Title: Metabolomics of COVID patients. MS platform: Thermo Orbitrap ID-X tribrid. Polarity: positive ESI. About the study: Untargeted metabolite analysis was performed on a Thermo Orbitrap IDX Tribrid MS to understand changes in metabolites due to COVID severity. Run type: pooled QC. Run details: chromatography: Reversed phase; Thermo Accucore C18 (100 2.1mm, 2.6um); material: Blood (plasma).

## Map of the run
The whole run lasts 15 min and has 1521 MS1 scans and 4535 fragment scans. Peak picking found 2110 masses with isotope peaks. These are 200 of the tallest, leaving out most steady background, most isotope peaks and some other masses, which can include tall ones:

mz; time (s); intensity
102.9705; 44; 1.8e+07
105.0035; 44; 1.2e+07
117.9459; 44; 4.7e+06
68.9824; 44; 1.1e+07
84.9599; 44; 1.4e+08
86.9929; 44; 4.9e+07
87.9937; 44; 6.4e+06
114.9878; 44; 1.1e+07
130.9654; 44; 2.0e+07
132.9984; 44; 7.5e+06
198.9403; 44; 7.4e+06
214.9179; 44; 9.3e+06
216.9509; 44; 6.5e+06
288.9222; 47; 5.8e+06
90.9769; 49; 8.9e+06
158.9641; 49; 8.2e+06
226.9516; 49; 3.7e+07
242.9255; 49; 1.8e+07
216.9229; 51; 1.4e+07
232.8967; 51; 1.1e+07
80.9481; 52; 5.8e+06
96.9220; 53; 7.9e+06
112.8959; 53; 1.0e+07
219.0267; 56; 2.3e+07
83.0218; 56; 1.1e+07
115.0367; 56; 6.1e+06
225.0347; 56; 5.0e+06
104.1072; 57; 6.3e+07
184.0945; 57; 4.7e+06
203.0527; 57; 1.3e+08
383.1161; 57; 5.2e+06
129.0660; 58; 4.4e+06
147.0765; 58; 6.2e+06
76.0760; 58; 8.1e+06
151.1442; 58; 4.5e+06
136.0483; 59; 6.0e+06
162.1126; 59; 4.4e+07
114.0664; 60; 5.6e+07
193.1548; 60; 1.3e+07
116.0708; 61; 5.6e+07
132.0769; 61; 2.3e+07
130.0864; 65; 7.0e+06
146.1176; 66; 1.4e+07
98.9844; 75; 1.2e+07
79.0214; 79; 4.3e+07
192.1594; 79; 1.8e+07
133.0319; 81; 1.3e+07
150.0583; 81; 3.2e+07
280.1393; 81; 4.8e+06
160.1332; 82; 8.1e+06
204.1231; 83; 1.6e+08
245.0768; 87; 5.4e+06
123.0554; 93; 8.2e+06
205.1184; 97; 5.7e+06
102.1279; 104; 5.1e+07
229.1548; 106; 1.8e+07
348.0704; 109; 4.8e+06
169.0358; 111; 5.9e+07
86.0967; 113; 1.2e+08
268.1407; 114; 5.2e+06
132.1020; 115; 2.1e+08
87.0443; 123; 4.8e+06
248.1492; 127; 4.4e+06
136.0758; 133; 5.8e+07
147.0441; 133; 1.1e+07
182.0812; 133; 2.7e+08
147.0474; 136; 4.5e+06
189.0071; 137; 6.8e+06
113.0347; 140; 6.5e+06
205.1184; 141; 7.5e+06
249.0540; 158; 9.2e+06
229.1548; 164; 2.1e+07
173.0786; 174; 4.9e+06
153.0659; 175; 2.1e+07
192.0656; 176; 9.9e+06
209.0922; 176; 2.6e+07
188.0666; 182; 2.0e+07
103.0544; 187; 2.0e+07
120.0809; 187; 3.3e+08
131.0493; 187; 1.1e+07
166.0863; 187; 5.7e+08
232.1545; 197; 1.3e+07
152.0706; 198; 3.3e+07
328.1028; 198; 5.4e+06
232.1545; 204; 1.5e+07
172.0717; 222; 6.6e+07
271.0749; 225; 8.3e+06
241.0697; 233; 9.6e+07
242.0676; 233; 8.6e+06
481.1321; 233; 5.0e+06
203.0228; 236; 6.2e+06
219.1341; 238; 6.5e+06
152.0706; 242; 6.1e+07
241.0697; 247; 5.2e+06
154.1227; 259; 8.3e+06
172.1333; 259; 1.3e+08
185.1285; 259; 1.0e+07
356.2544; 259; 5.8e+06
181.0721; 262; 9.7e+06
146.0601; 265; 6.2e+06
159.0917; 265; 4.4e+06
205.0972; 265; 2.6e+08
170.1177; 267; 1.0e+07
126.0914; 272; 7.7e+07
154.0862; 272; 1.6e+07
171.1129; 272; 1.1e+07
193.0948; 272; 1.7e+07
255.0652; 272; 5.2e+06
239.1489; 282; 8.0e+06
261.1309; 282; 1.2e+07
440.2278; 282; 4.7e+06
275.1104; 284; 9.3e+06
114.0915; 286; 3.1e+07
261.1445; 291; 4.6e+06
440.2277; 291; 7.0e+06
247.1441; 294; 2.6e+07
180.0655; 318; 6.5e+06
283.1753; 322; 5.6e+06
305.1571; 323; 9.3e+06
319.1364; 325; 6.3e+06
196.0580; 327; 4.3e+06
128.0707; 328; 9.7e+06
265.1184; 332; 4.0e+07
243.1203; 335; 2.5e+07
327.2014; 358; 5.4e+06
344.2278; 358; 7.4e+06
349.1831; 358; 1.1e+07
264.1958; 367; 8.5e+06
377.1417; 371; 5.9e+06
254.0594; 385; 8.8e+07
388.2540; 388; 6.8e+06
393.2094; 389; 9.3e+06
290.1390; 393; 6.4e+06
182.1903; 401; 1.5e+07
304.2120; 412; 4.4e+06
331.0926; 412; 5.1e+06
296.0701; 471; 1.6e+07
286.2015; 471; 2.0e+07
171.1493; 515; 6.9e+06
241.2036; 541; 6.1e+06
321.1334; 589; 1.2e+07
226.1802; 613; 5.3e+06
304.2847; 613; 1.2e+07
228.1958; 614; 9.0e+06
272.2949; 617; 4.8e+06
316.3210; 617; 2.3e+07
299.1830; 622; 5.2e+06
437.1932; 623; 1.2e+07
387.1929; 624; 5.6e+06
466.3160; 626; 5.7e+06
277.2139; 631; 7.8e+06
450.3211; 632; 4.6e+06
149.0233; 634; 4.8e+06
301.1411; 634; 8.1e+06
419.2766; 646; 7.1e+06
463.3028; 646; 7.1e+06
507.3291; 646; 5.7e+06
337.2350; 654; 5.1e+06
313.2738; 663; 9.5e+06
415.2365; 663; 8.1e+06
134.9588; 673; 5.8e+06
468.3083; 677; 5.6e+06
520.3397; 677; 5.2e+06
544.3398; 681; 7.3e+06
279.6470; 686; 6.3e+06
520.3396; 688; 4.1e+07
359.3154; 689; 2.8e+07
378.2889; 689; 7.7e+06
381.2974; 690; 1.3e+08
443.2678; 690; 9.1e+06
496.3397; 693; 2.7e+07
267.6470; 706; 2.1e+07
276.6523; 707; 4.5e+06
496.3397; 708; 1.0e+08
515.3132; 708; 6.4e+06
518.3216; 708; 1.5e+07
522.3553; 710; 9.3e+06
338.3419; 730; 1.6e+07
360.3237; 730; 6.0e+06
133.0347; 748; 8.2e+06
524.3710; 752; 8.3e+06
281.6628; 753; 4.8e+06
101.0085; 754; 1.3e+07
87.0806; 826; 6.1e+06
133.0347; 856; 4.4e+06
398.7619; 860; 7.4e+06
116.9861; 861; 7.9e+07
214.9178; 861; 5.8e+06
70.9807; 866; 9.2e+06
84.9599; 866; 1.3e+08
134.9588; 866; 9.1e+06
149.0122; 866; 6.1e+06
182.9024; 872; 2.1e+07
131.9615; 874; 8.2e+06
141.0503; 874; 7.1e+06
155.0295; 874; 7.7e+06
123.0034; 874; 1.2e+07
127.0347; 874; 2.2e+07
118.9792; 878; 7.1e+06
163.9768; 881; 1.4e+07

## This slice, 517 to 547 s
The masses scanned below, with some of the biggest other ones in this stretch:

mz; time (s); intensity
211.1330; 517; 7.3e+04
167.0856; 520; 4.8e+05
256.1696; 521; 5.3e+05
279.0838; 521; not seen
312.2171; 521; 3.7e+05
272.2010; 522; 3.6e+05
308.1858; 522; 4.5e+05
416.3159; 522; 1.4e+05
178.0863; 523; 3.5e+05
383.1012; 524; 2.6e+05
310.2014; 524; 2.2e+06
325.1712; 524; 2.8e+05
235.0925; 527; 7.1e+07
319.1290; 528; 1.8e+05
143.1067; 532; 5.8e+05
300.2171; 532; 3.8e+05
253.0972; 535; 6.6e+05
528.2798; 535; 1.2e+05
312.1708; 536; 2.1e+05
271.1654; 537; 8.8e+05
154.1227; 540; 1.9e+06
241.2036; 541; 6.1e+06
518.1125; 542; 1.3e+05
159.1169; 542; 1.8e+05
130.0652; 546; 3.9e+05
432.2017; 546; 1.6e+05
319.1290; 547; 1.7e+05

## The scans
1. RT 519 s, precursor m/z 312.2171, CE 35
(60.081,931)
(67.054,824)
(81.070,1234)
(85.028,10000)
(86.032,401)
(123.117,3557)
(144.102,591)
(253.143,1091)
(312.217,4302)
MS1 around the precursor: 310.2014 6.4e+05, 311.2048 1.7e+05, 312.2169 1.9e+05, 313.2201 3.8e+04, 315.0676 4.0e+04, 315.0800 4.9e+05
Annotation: Lipid: CAR 10:2 (C17H29NO4, [M+H]+). The chain is known only by its carbons and double bonds.
Assigned peaks: 60.081 = C3H10N+; 67.054 = C5H7+; 81.070 = C6H9+; 85.028 = C4H5O2+; 123.117 = C9H15+; 144.102 = C7H14NO2+; 253.143 = C14H21O4+ (loss of C3H9N); 312.217 = C17H30NO4+ precursor

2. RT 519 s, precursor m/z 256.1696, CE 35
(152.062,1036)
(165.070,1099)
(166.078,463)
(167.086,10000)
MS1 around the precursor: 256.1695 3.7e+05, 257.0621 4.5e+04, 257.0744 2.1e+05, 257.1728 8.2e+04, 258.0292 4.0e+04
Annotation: The ion is C17H22NO+. Class: Benzene and substituted derivatives.
Assigned peaks: 152.062 = C12H8+•; 167.086 = C13H11+ (loss of C4H11NO)

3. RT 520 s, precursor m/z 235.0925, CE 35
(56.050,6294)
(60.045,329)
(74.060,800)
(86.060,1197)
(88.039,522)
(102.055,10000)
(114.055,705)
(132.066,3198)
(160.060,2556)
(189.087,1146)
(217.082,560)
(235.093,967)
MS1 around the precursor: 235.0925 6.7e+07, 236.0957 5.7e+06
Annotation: [M+H]+ of C8H14N2O6, probably Ethylenediaminetriacetic acid, O=C(O)CNCCN(CC(=O)O)CC(=O)O. Class: Carboxylic acids and derivatives.
Assigned peaks: 56.050 = C3H6N+; 74.060 = C3H8NO+; 86.060 = C4H8NO+; 88.039 = C3H6NO2+; 102.055 = C4H8NO2+; 114.055 = C5H8NO2+; 132.066 = C5H10NO3+; 160.060 = C6H10NO4+ (loss of C2H5NO2); 189.087 = C7H13N2O4+ (loss of CH2O2); 217.082 = C8H13N2O5+ (loss of H2O); 235.093 = C8H15N2O6+ precursor
Structure candidates for C8H14N2O6 [M+H]+, most likely first: Ethylenediaminetriacetic acid, O=C(O)CNCCN(CC(=O)O)CC(=O)O 0.71; not listed 0.29

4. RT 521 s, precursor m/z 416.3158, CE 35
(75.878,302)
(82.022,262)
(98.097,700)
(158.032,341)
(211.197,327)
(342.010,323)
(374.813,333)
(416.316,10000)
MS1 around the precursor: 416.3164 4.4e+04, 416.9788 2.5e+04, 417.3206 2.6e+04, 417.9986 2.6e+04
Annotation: Tentative composition C26H42NO3+.

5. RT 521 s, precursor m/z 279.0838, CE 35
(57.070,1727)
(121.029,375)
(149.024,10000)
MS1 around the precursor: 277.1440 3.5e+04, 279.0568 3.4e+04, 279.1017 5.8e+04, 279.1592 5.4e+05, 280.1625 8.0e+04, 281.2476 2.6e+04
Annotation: By mass alone: 57.070 C4H9+. Formula candidates: C12H16NaO6+ 0.19. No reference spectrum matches.

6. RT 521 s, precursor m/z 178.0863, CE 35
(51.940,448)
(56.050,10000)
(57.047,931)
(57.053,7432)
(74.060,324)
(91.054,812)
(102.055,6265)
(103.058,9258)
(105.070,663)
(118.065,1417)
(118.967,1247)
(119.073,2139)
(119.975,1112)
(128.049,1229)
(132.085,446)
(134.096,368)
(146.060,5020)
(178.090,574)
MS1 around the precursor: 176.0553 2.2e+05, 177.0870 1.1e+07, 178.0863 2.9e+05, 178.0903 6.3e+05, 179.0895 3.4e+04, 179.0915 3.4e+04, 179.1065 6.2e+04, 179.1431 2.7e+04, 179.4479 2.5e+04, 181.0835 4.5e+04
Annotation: Tentative composition C10H12NO2+. The spectrum may be mixed.
Assigned peaks: 56.050 = C3H6N+; 91.054 = C7H7+ (loss of C3H5NO2); 102.055 = C4H8NO2+ (loss of C6H4); 105.070 = C8H9+ (loss of C2H3NO2); 118.065 = C8H8N+ (loss of C2H4O2); 119.073 = C8H9N+•; 128.049 = C9H6N+; 146.060 = C9H8NO+ (loss of CH4O)
Structure candidates for C10H11NO2 [M+H]+, most likely first: methyl 2,3-dihydroindole-1-carboxylate, COC(=O)N1CCc2ccccc21 0.12; not listed 0.88

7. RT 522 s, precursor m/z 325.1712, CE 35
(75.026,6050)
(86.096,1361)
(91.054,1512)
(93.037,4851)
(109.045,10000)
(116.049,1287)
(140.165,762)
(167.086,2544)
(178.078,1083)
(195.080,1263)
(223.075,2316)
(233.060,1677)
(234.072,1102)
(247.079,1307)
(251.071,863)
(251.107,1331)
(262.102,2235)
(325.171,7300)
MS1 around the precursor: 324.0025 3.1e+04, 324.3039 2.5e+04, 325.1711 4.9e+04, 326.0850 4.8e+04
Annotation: [M+H]+ of C20H21FN2O; best candidate, uncertain: Citalopram, CN(C)CCCC1(c2ccc(F)cc2)OCc2cc(C#N)ccc21. Class: Benzene and substituted derivatives.
Assigned peaks: 86.096 = C5H12N+; 109.045 = C7H6F+; 116.049 = C8H6N+; 167.086 = C13H11+; 195.080 = C14H11O+; 247.079 = C17H10FN+•; 262.102 = C18H13FN+; 325.171 = C20H22FN2O+ precursor
Structure candidates for C20H21FN2O [M+H]+, most likely first: Citalopram, CN(C)CCCC1(c2ccc(F)cc2)OCc2cc(C#N)ccc21 0.69; not listed 0.31

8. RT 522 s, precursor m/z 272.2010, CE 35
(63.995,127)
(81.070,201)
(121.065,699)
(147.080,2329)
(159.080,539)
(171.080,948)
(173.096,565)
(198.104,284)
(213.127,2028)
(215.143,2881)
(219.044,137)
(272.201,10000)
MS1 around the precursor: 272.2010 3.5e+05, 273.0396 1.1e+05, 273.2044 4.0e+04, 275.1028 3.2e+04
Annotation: C18H25NO, seen as [M+H]+. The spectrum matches Dextromethorphan, COc1ccc2c(c1)C13CCCCC1C(C2)N(C)CC3 (MSI level 2).
Assigned peaks: 121.065 = C8H9O+ methoxybenzyl; 147.080 = C10H11O+; 159.080 = C11H11O+; 171.080 = C12H11O+; 173.096 = C12H13O+ (loss of C6H13N); 213.127 = C15H17O+ (loss of C3H9N); 215.143 = C15H19O+ (loss of C3H7N); 272.201 = C18H26NO+ precursor

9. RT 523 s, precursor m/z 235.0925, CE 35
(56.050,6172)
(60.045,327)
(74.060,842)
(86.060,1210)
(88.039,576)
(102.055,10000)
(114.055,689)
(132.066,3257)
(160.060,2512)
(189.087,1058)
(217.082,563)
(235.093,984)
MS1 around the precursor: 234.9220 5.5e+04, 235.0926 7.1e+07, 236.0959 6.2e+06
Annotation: [M+H]+ of C8H14N2O6, probably Ethylenediaminetriacetic acid, O=C(O)CNCCN(CC(=O)O)CC(=O)O. Class: Carboxylic acids and derivatives.
Assigned peaks: 56.050 = C3H6N+; 74.060 = C3H8NO+; 86.060 = C4H8NO+; 88.039 = C3H6NO2+; 102.055 = C4H8NO2+; 114.055 = C5H8NO2+; 132.066 = C5H10NO3+; 160.060 = C6H10NO4+ (loss of C2H5NO2); 189.087 = C7H13N2O4+ (loss of CH2O2); 217.082 = C8H13N2O5+ (loss of H2O); 235.093 = C8H15N2O6+ precursor
Structure candidates for C8H14N2O6 [M+H]+, most likely first: Ethylenediaminetriacetic acid, O=C(O)CNCCN(CC(=O)O)CC(=O)O 0.71; not listed 0.29

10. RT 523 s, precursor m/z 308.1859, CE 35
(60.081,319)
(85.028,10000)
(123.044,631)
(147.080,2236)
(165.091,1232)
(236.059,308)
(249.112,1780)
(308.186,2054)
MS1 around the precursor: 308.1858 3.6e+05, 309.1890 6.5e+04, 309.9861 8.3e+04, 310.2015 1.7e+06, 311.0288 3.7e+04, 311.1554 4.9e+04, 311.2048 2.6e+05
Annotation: The ion is C17H26NO4+.
Assigned peaks: 85.028 = C4H5O2+; 123.044 = C7H7O2+; 147.080 = C10H11O+; 165.091 = C10H13O2+; 249.112 = C14H17O4+ (loss of C3H9N); 308.186 = C17H26NO4+ precursor

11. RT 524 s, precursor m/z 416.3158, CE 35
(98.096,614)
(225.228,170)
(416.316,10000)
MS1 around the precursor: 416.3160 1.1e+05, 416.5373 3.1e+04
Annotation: Tentative composition C26H42NO3+. A better scan would help confirm this.
Assigned peaks: 98.096 = C6H12N+; 416.316 = C26H42NO3+ precursor

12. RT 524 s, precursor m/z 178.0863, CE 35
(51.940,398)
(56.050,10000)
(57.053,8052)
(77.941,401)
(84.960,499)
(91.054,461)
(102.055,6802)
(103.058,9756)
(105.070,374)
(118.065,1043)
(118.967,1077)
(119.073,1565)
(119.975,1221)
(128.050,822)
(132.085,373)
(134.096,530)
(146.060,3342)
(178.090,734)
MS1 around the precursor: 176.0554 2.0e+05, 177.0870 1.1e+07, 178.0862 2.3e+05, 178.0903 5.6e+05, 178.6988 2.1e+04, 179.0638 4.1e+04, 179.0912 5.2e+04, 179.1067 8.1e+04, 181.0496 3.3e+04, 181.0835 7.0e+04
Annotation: Tentative composition C10H12NO2+. The spectrum may be mixed.
Assigned peaks: 56.050 = C3H6N+; 91.054 = C7H7+ (loss of C3H5NO2); 102.055 = C4H8NO2+ (loss of C6H4); 118.065 = C8H8N+ (loss of C2H4O2); 119.073 = C8H9N+•; 128.050 = C9H6N+; 134.096 = C9H12N+ (loss of CO2); 146.060 = C9H8NO+ (loss of CH4O)
Structure candidates for C10H11NO2 [M+H]+, most likely first: methyl 2,3-dihydroindole-1-carboxylate, COC(=O)N1CCc2ccccc21 0.12; not listed 0.88

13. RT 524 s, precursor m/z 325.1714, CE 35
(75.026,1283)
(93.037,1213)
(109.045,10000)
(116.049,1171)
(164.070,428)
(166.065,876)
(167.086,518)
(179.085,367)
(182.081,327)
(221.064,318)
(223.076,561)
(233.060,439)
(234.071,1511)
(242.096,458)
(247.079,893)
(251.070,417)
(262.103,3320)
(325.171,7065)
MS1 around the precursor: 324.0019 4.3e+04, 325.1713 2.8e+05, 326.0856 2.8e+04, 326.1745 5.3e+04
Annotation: Tentative: Citalopram (C20H21FN2O, [M+H]+), c1cc(C2(CCCN(C)C)OCc3cc(C#N)ccc32)ccc1F, or a close isomer.
Assigned peaks: 109.045 = C7H6F+; 116.049 = C8H6N+; 166.065 = C12H8N+; 262.103 = C18H13FN+; 325.171 = C20H22FN2O+ precursor

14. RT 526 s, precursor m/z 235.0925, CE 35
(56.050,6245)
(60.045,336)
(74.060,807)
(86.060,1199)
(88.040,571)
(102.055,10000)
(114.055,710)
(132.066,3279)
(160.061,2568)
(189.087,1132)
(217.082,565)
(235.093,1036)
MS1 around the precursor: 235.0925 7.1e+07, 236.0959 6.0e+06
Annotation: [M+H]+ of C8H14N2O6, probably Ethylenediaminetriacetic acid, O=C(O)CNCCN(CC(=O)O)CC(=O)O.
Assigned peaks: 56.050 = C3H6N+; 74.060 = C3H8NO+; 86.060 = C4H8NO+; 88.040 = C3H6NO2+; 102.055 = C4H8NO2+; 114.055 = C5H8NO2+; 132.066 = C5H10NO3+; 160.061 = C6H10NO4+ (loss of C2H5NO2); 189.087 = C7H13N2O4+ (loss of CH2O2); 217.082 = C8H13N2O5+ (loss of H2O); 235.093 = C8H15N2O6+ precursor
Structure candidates for C8H14N2O6 [M+H]+, most likely first: Ethylenediaminetriacetic acid, O=C(O)CNCCN(CC(=O)O)CC(=O)O 0.71; not listed 0.29

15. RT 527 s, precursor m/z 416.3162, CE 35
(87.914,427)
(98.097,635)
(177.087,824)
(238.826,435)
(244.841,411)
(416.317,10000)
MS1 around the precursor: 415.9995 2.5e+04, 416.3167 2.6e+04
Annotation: Tentative composition C26H42NO3+.

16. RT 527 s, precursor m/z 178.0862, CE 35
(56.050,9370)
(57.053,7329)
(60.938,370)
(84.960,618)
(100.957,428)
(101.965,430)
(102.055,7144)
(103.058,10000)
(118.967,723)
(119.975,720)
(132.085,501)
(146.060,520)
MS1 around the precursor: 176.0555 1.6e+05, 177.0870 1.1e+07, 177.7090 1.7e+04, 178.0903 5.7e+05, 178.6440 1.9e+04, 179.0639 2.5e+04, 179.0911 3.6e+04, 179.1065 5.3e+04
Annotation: By mass alone: 56.050 C3H6N+. Formula: undetermined. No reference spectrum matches. The spectrum may be mixed.

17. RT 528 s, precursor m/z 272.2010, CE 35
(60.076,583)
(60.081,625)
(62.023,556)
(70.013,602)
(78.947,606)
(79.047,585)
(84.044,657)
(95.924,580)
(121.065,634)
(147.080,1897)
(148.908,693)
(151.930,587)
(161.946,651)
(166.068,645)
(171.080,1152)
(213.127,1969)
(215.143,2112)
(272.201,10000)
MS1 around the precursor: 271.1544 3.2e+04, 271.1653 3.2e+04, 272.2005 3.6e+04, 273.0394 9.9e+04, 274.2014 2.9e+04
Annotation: Tentatively Dextromethorphan, COc1ccc2c(c1)C13CCCCC1C(C2)N(C)CC3 or a related isomer (C18H25NO, [M+H]+).
Assigned peaks: 60.081 = C3H10N+; 84.044 = C4H6NO+; 121.065 = C8H9O+; 147.080 = C10H11O+; 171.080 = C12H11O+; 213.127 = C15H17O+ (loss of C3H9N); 215.143 = C15H19O+ (loss of C3H7N); 272.201 = C18H26NO+ precursor
Structure candidates for C18H25NO [M+H]+, most likely first: Dextromethorphan, COc1ccc2c(c1)C13CCCCC1C(C2)N(C)CC3 0.34; not listed 0.66

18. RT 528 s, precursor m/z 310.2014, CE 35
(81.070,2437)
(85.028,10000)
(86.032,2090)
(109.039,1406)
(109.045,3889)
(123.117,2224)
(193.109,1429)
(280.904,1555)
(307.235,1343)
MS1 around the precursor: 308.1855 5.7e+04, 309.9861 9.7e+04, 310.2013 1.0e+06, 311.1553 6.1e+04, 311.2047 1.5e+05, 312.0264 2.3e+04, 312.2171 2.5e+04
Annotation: Tentative composition C17H28NO4+.
Assigned peaks: 81.070 = C6H9+; 85.028 = C4H5O2+; 123.117 = C9H15+; 193.109 = C11H15NO2+•

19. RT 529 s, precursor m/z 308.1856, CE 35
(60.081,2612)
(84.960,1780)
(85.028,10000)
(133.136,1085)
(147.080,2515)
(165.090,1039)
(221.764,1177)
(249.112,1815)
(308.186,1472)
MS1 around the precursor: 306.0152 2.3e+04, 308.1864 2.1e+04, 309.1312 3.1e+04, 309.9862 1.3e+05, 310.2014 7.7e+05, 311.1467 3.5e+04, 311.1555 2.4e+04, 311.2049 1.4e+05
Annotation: Likely formula C17H25NO4 ([M+H]+, ion C17H26NO4+).
Assigned peaks: 60.081 = C3H10N+; 85.028 = C4H5O2+; 147.080 = C10H11O+; 165.090 = C10H13O2+; 249.112 = C14H17O4+ (loss of C3H9N); 308.186 = C17H26NO4+ precursor
Structure candidates for C17H25NO4 [M+H]+, most likely first: CC(C)c1ccc(C(=O)OC(CC(=O)[O-])C[N+](C)(C)C)cc1 (in silico) 0.13; CCCc1ccc(C(=O)OC(CC(=O)[O-])C[N+](C)(C)C)cc1 (in silico) 0.04; not listed 0.83

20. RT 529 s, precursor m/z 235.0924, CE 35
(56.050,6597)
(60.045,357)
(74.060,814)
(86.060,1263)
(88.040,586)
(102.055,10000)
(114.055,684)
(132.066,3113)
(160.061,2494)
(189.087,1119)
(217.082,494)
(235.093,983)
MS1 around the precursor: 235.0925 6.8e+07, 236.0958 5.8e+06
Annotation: [M+H]+ of C8H14N2O6, probably Ethylenediaminetriacetic acid, O=C(O)CNCCN(CC(=O)O)CC(=O)O.
Assigned peaks: 56.050 = C3H6N+; 74.060 = C3H8NO+; 86.060 = C4H8NO+; 88.040 = C3H6NO2+; 102.055 = C4H8NO2+; 114.055 = C5H8NO2+; 132.066 = C5H10NO3+; 160.061 = C6H10NO4+ (loss of C2H5NO2); 189.087 = C7H13N2O4+ (loss of CH2O2); 217.082 = C8H13N2O5+ (loss of H2O); 235.093 = C8H15N2O6+ precursor
Structure candidates for C8H14N2O6 [M+H]+, most likely first: Ethylenediaminetriacetic acid, O=C(O)CNCCN(CC(=O)O)CC(=O)O 0.71; not listed 0.29

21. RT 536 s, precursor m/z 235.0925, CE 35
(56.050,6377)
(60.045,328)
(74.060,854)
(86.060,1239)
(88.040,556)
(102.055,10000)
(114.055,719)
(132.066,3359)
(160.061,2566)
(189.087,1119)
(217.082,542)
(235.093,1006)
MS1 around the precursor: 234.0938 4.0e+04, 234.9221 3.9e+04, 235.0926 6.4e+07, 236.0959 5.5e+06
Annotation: [M+H]+ of C8H14N2O6, probably Ethylenediaminetriacetic acid, O=C(O)CNCCN(CC(=O)O)CC(=O)O. Class: Carboxylic acids and derivatives.
Assigned peaks: 56.050 = C3H6N+; 74.060 = C3H8NO+; 86.060 = C4H8NO+; 88.040 = C3H6NO2+; 102.055 = C4H8NO2+; 114.055 = C5H8NO2+; 132.066 = C5H10NO3+; 160.061 = C6H10NO4+ (loss of C2H5NO2); 189.087 = C7H13N2O4+ (loss of CH2O2); 217.082 = C8H13N2O5+ (loss of H2O); 235.093 = C8H15N2O6+ precursor
Structure candidates for C8H14N2O6 [M+H]+, most likely first: Ethylenediaminetriacetic acid, O=C(O)CNCCN(CC(=O)O)CC(=O)O 0.71; not listed 0.29

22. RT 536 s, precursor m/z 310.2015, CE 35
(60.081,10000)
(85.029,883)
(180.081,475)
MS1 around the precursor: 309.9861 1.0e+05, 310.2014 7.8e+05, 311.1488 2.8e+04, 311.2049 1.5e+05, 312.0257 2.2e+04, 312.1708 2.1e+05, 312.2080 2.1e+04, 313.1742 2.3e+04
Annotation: A weak lead: CAR 10:3, C17H27NO4, [M+H]+. A better scan would help confirm this.
Assigned peaks: 60.081 = C3H10N+; 85.029 = C4H5O2+

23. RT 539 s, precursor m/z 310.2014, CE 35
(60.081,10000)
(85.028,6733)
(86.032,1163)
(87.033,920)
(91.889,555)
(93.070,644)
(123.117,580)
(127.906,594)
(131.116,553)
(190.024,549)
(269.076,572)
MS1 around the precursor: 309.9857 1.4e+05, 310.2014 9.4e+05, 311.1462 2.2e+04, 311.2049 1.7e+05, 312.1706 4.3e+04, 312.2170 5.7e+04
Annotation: The ion is C17H28NO4+.
Assigned peaks: 60.081 = C3H10N+; 85.028 = C4H5O2+; 93.070 = C7H9+; 123.117 = C9H15+

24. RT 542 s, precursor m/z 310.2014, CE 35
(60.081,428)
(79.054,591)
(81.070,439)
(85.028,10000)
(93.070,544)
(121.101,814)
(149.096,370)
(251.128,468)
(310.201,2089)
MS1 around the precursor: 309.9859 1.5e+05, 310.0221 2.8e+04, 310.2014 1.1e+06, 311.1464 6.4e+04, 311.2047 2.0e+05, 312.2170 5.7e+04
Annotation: CAR 10:3, C17H27NO4, [M+H]+; acylcarnitine by its class-specific fragments. The chain is known only by its carbons and double bonds.
Assigned peaks: 60.081 = C3H10N+; 79.054 = C6H7+; 81.070 = C6H9+; 85.028 = C4H5O2+; 93.070 = C7H9+; 121.101 = C9H13+; 251.128 = C14H19O4+ (loss of C3H9N); 310.201 = C17H28NO4+ precursor

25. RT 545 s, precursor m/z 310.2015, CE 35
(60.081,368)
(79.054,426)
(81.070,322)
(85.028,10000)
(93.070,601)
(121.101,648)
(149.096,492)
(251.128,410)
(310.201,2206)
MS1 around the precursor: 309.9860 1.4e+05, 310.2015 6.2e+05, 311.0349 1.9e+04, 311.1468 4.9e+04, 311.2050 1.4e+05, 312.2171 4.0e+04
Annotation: [M+H]+ of CAR 10:3, C17H27NO4 (rule-based lipid annotation). The chain is known only by its carbons and double bonds.
Assigned peaks: 79.054 = C6H7+; 85.028 = C4H5O2+; 93.070 = C7H9+; 121.101 = C9H13+; 149.096 = C10H13O+; 251.128 = C14H19O4+ (loss of C3H9N); 310.201 = C17H28NO4+ precursor

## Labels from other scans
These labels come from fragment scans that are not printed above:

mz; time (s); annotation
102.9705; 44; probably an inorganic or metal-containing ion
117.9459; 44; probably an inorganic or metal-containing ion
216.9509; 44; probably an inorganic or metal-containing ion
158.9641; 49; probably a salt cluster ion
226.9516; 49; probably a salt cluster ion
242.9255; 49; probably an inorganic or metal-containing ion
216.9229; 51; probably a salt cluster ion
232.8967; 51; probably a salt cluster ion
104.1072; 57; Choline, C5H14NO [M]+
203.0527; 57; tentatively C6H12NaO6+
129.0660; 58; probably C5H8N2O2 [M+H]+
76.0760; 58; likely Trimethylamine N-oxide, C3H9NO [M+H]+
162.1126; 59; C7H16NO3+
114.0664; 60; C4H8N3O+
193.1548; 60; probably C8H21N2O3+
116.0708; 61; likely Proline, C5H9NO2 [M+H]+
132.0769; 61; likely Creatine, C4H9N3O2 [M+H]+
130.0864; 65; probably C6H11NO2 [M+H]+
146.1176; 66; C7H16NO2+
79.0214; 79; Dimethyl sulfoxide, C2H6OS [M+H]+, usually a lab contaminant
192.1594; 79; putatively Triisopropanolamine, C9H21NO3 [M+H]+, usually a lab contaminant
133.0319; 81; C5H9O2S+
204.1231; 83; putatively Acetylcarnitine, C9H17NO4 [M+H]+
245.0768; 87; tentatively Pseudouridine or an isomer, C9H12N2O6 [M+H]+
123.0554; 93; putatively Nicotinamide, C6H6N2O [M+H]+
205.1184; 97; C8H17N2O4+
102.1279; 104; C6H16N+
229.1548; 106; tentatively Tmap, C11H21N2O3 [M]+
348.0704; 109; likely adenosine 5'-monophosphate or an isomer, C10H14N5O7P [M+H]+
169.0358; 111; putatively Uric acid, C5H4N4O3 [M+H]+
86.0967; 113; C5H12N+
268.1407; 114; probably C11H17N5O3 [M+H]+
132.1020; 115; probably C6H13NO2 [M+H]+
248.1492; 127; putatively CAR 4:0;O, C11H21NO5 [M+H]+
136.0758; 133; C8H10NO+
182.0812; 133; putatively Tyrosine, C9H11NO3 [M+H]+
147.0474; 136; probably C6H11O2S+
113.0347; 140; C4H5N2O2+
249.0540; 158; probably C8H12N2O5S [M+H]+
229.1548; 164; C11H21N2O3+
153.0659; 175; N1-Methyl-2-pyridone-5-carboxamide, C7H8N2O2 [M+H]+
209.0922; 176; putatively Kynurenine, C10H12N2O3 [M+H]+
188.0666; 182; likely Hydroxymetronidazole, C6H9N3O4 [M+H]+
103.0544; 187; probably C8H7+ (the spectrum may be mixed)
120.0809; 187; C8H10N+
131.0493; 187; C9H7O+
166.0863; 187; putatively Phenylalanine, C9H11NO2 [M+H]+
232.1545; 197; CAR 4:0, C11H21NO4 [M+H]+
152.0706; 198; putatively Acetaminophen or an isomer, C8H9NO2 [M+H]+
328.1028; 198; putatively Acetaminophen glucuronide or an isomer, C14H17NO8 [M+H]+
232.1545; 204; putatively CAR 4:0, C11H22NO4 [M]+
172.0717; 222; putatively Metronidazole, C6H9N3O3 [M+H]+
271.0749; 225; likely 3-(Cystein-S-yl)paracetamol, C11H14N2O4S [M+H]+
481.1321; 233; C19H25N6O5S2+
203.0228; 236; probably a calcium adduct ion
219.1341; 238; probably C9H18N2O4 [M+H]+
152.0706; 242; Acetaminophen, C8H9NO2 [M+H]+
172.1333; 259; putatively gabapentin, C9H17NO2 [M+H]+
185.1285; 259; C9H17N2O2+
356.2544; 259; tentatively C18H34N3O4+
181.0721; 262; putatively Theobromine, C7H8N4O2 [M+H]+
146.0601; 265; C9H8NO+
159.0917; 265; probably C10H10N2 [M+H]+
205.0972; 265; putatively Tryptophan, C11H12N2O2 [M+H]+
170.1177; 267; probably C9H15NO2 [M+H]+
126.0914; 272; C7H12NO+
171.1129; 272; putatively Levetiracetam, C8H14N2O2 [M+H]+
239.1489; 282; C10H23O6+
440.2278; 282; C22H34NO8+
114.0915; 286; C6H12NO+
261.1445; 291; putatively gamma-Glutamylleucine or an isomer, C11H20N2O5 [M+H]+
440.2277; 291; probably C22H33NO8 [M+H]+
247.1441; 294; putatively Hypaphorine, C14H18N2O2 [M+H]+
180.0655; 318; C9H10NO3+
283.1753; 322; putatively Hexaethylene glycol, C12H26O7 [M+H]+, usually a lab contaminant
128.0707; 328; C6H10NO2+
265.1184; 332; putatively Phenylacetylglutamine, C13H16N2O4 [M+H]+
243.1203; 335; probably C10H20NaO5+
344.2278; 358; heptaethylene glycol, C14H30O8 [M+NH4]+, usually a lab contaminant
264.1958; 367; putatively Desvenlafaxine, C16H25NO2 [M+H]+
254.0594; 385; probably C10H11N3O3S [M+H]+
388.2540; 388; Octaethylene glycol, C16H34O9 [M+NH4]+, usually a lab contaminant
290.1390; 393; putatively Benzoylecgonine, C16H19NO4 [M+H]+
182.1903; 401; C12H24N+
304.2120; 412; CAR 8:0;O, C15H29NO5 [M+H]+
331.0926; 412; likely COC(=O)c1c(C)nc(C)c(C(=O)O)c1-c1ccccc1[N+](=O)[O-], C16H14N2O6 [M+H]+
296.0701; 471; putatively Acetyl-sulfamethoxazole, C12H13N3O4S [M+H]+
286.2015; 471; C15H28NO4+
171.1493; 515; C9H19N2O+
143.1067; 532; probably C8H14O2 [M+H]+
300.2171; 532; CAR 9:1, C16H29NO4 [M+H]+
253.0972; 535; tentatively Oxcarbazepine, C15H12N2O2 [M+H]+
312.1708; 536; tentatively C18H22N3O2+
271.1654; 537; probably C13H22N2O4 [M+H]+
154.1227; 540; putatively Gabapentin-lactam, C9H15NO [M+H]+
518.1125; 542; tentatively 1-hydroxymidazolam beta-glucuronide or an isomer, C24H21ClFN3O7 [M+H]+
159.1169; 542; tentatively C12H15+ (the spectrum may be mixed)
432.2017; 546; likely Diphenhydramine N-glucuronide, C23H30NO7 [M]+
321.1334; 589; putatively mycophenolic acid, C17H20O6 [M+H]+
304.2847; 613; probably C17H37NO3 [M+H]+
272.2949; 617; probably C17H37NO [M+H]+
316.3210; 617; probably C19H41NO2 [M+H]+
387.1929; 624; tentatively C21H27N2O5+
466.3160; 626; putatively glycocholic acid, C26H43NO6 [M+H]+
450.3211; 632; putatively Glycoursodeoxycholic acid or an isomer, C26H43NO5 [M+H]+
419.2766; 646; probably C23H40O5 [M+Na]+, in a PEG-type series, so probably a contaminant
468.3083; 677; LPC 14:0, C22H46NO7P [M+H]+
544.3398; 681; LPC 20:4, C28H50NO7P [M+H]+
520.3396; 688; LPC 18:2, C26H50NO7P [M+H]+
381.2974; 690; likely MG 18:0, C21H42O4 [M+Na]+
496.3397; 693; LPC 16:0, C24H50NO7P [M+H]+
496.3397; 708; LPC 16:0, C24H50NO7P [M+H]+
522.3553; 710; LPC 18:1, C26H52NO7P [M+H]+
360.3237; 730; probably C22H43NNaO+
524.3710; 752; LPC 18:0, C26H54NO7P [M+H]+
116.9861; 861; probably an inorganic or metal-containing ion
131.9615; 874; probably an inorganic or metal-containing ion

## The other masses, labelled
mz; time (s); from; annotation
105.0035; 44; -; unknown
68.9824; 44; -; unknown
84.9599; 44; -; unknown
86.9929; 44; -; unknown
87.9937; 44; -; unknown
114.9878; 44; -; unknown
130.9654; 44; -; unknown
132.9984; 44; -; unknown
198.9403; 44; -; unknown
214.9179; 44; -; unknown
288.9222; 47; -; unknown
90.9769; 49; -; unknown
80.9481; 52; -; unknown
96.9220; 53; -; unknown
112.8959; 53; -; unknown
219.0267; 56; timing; probably [M+K]+ of the molecule that gives 203.0527 (tentatively C6H12O6)
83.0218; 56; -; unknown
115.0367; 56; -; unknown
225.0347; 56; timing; probably [M+2Na-H]+ of the molecule that gives 203.0527 (tentatively C6H12O6)
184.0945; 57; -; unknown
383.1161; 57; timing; probably [2M+Na]+ of the molecule that gives 203.0527 (tentatively C6H12O6)
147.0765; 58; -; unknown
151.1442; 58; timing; probably [2M+H]+ of the molecule that gives 76.0760 (likely Trimethylamine N-oxide)
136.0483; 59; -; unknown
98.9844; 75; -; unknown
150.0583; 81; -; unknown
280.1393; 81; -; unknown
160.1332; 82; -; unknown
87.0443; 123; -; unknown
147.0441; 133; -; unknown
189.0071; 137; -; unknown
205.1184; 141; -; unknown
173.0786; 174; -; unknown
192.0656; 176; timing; probably [M+H-NH3]+ of the molecule that gives 209.0922 (putatively Kynurenine)
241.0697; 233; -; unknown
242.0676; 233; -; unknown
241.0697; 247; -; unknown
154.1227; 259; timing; probably [M+H-H2O]+ of the molecule that gives 172.1333 (putatively gabapentin)
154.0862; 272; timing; probably [M+H-NH3]+ of the molecule that gives 171.1129 (putatively Levetiracetam)
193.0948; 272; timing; probably [M+Na]+ of the molecule that gives 171.1129 (putatively Levetiracetam)
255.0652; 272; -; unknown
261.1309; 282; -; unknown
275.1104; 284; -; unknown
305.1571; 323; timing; probably [M+Na]+ of the molecule that gives 283.1753 (putatively Hexaethylene glycol), usually a lab contaminant
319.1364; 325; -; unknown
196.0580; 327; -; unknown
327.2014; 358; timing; probably [M+H]+ of the molecule that gives 344.2278 (heptaethylene glycol), usually a lab contaminant
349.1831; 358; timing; probably [M+Na]+ of the molecule that gives 344.2278 (heptaethylene glycol), usually a lab contaminant
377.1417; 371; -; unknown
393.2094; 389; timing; probably [M+Na]+ of the molecule that gives 388.2540 (Octaethylene glycol), usually a lab contaminant
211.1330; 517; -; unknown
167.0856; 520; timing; probably an in-source fragment of the molecule that gives 256.1696 (C17H22NO+)
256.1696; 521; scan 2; C17H22NO+
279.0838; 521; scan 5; unknown
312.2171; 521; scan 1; CAR 10:2, C17H29NO4 [M+H]+
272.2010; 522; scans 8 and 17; putatively Dextromethorphan, C18H25NO [M+H]+
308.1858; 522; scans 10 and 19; probably C17H25NO4 [M+H]+
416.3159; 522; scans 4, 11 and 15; tentatively C26H42NO3+
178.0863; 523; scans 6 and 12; tentatively C10H12NO2+ (the spectrum may be mixed)
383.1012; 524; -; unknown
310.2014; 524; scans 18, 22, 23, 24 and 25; CAR 10:3, C17H27NO4 [M+H]+
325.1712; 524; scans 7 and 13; tentatively Citalopram, C20H21FN2O [M+H]+
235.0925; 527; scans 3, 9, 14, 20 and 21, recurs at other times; likely Ethylenediaminetriacetic acid, C8H14N2O6 [M+H]+ (perhaps background, or a peak's tail)
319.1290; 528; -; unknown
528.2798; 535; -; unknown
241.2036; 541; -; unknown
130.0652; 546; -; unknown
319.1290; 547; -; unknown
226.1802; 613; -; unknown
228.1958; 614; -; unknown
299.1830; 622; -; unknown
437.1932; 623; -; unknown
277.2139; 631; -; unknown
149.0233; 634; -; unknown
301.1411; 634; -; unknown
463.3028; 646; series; probably an ethoxylated polymer, in a series 44.026 Da apart in neutral mass
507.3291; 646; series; probably an ethoxylated polymer, in a series 44.026 Da apart in neutral mass
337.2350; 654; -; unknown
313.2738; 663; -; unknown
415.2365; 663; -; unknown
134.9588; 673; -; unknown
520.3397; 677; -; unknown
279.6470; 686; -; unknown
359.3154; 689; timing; probably [M+H]+ of the molecule that gives 381.2974 (likely MG 18:0)
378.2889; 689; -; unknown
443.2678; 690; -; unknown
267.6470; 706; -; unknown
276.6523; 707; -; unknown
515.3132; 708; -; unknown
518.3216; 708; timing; probably [M+Na]+ of the molecule that gives 496.3397 (LPC 16:0)
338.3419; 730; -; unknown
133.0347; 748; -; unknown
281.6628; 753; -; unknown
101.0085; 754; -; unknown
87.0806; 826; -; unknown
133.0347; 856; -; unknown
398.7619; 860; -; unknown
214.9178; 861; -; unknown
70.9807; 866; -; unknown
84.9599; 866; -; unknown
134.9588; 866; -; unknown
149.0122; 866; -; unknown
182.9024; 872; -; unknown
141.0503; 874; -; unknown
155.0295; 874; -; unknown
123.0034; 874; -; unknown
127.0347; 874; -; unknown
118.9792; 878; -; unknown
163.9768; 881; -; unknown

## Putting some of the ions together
- At 57 s, 4 masses probably come from one molecule, C6H12O6: 203.0527 [M+Na]+, 219.0267 [M+K]+, 225.0347 [M+2Na-H]+ and 383.1161 [2M+Na]+.
- At 58 s, 2 masses probably come from one molecule, likely Trimethylamine N-oxide (C3H9NO): 76.0760 [M+H]+ and 151.1442 [2M+H]+.
- At 176 s, 2 masses probably come from one molecule, putatively Kynurenine (C10H12N2O3): 209.0922 [M+H]+ and 192.0656 [M+H-NH3]+.
- At 259 s, 2 masses probably come from one molecule, putatively gabapentin (C9H17NO2): 172.1333 [M+H]+ and 154.1227 [M+H-H2O]+.
- At 272 s, 3 masses probably come from one molecule, putatively Levetiracetam (C8H14N2O2): 171.1129 [M+H]+, 193.0948 [M+Na]+ and 154.0862 [M+H-NH3]+.
- At 322 s, 2 masses probably come from one molecule, putatively Hexaethylene glycol (C12H26O7), usually a lab contaminant: 283.1753 [M+H]+ and 305.1571 [M+Na]+.
- At 358 s, 3 masses probably come from one molecule, heptaethylene glycol (C14H30O8), usually a lab contaminant: 344.2278 [M+NH4]+, 327.2014 [M+H]+ and 349.1831 [M+Na]+.
- At 388 s, 2 masses probably come from one molecule, Octaethylene glycol (C16H34O9), usually a lab contaminant: 388.2540 [M+NH4]+ and 393.2094 [M+Na]+.
- At 690 s, 2 masses probably come from one molecule, likely MG 18:0 (C21H42O4): 381.2974 [M+Na]+ and 359.3154 [M+H]+.
- At 708 s, 2 masses probably come from one molecule, LPC 16:0 (C24H50NO7P): 496.3397 [M+H]+ and 518.3216 [M+Na]+.